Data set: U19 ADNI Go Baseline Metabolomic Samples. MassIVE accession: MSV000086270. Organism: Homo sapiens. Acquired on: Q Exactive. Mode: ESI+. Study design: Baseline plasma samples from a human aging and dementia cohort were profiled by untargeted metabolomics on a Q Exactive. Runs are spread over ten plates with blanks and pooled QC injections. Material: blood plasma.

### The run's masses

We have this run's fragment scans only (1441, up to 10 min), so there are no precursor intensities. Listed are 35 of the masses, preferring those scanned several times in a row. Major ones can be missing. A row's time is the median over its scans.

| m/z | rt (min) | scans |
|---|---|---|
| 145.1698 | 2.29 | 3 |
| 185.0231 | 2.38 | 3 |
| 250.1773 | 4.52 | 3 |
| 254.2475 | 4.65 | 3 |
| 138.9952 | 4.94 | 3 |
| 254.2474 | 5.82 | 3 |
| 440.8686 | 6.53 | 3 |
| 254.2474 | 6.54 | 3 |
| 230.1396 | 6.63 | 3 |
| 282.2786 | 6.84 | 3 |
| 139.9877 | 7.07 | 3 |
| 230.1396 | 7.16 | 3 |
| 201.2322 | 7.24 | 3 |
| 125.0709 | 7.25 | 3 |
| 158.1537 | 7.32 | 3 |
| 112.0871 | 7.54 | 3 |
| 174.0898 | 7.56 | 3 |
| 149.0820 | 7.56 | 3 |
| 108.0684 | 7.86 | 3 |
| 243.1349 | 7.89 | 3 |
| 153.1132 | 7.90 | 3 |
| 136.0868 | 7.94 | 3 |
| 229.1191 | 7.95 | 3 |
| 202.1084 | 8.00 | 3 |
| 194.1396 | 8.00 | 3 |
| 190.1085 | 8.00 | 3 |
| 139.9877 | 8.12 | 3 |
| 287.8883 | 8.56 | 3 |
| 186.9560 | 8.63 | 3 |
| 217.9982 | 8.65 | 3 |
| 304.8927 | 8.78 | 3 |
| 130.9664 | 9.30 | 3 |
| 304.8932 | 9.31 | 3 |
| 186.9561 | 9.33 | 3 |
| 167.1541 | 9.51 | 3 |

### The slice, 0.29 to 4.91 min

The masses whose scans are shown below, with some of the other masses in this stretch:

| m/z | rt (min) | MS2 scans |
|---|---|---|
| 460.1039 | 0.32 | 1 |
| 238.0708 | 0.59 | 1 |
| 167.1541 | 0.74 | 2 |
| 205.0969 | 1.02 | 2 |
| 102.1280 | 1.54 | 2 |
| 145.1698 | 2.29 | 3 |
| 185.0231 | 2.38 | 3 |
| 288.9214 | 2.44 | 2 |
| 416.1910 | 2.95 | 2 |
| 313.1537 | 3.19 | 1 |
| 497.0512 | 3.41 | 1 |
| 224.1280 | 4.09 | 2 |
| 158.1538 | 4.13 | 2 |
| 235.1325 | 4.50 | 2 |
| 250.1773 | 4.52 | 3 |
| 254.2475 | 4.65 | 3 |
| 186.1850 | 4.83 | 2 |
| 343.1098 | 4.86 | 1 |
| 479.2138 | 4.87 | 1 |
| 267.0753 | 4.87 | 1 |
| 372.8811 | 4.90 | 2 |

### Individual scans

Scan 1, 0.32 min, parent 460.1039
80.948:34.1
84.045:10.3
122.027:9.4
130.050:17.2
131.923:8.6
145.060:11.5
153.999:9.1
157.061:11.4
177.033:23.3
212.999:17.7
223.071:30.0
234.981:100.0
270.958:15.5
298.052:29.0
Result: Losses from the precursor: C6H10O5 to 298.052. Low-mass fragments fit 157.061 C6H9N2O3+, 145.060 C5H9N2O3+, 130.050 C5H8NO3+, 84.045 C4H6NO+.

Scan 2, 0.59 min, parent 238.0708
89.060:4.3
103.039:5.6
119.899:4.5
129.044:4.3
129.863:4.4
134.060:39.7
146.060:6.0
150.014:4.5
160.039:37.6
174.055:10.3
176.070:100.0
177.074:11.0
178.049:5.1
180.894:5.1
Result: Ion formula probably C11H12NO5+. Confidence 0.65.
Assigned peaks: 178.049: C9H8NO3+ | 176.070: C10H10NO2+ | 174.055: C10H8NO2+ | 160.039: C9H6NO2+ | 146.060: C9H8NO+ | 134.060: C8H8NO+ | 103.039: C4H7O3+

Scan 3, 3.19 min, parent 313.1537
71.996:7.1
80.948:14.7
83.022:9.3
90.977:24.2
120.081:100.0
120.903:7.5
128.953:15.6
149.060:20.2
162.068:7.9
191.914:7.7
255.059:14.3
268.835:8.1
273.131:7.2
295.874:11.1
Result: Tentatively Phe-Phe, NC(Cc1ccccc1)C(=O)NC(Cc1ccccc1)C(=O)O or a related isomer (C18H20N2O3, [M+H]+). This scan alone may not settle the call. Confidence 0.62.
Assigned peaks: 149.060: C9H9O2+ | 120.081: C8H10N+

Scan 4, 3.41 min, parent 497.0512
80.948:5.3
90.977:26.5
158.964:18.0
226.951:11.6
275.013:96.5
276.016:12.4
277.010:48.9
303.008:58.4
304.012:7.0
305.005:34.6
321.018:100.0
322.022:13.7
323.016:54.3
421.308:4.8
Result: Likely O=C1Nc2ccc(Cl)cc2C(c2ccccc2Cl)=NC1OC1OC(C(=O)O)C(O)C(O)C1O or a close isomer (C21H18Cl2N2O8, [M+H]+). Confidence 0.72.
Assigned peaks: 321.018: C15H11Cl2N2O2+ | 305.005: C11H10ClO8+ | 303.008: C15H9Cl2N2O+ | 277.010: C10H10ClO7+ | 275.013: C14H9Cl2N2+ | 226.951: C6H5Cl2O5+ | 158.964: C6H3Cl2N+•

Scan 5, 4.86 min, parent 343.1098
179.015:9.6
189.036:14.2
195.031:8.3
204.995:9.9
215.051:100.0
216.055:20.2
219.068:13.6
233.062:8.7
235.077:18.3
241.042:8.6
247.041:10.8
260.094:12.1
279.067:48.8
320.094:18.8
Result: Not annotated.

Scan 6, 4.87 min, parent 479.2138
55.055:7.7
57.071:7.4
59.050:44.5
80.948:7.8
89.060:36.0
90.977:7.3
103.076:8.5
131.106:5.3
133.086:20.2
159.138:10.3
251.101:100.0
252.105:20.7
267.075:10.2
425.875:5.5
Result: Low-mass fragments fit 159.138 C9H19O2+, 133.086 C6H13O3+, 131.106 C7H15O2+, 103.076 C5H11O2+. Commonly read as 133.086 (polyethylene glycol unit), though other structures fit.

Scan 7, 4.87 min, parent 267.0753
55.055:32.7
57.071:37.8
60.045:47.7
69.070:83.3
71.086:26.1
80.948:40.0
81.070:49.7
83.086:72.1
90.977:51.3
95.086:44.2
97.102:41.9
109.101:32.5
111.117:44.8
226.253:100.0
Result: Low-mass fragments fit 83.086 C6H11+, 81.070 C6H9+.

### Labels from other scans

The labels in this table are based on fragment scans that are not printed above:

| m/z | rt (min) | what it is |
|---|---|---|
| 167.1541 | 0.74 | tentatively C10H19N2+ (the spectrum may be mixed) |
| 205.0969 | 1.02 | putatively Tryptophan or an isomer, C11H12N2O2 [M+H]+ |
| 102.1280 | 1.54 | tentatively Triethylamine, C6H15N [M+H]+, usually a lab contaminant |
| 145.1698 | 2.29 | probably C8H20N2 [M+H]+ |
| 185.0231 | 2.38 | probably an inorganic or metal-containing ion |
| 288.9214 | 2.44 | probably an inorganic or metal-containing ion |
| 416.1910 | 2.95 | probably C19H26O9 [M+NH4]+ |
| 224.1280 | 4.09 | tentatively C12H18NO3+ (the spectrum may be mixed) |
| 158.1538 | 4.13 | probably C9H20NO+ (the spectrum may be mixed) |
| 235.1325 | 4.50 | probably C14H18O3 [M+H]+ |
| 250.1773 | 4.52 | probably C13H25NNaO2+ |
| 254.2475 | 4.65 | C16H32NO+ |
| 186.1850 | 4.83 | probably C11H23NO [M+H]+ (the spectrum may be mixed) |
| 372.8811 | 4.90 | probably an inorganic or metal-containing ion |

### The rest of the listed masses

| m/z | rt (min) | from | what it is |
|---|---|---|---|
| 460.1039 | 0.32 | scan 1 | unlabelled |
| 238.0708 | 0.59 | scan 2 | tentatively C11H12NO5+ |
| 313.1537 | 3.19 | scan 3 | tentatively Phe-Phe or an isomer, C18H20N2O3 [M+H]+ |
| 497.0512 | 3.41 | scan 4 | likely O=C1Nc2ccc(Cl)cc2C(c2ccccc2Cl)=NC1OC1OC(C(=O)O)C(O)C(O)C1O or an isomer, C21H18Cl2N2O8 [M+H]+ |
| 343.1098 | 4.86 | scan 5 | unlabelled |
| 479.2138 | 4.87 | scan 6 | unlabelled |
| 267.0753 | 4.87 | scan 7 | unlabelled |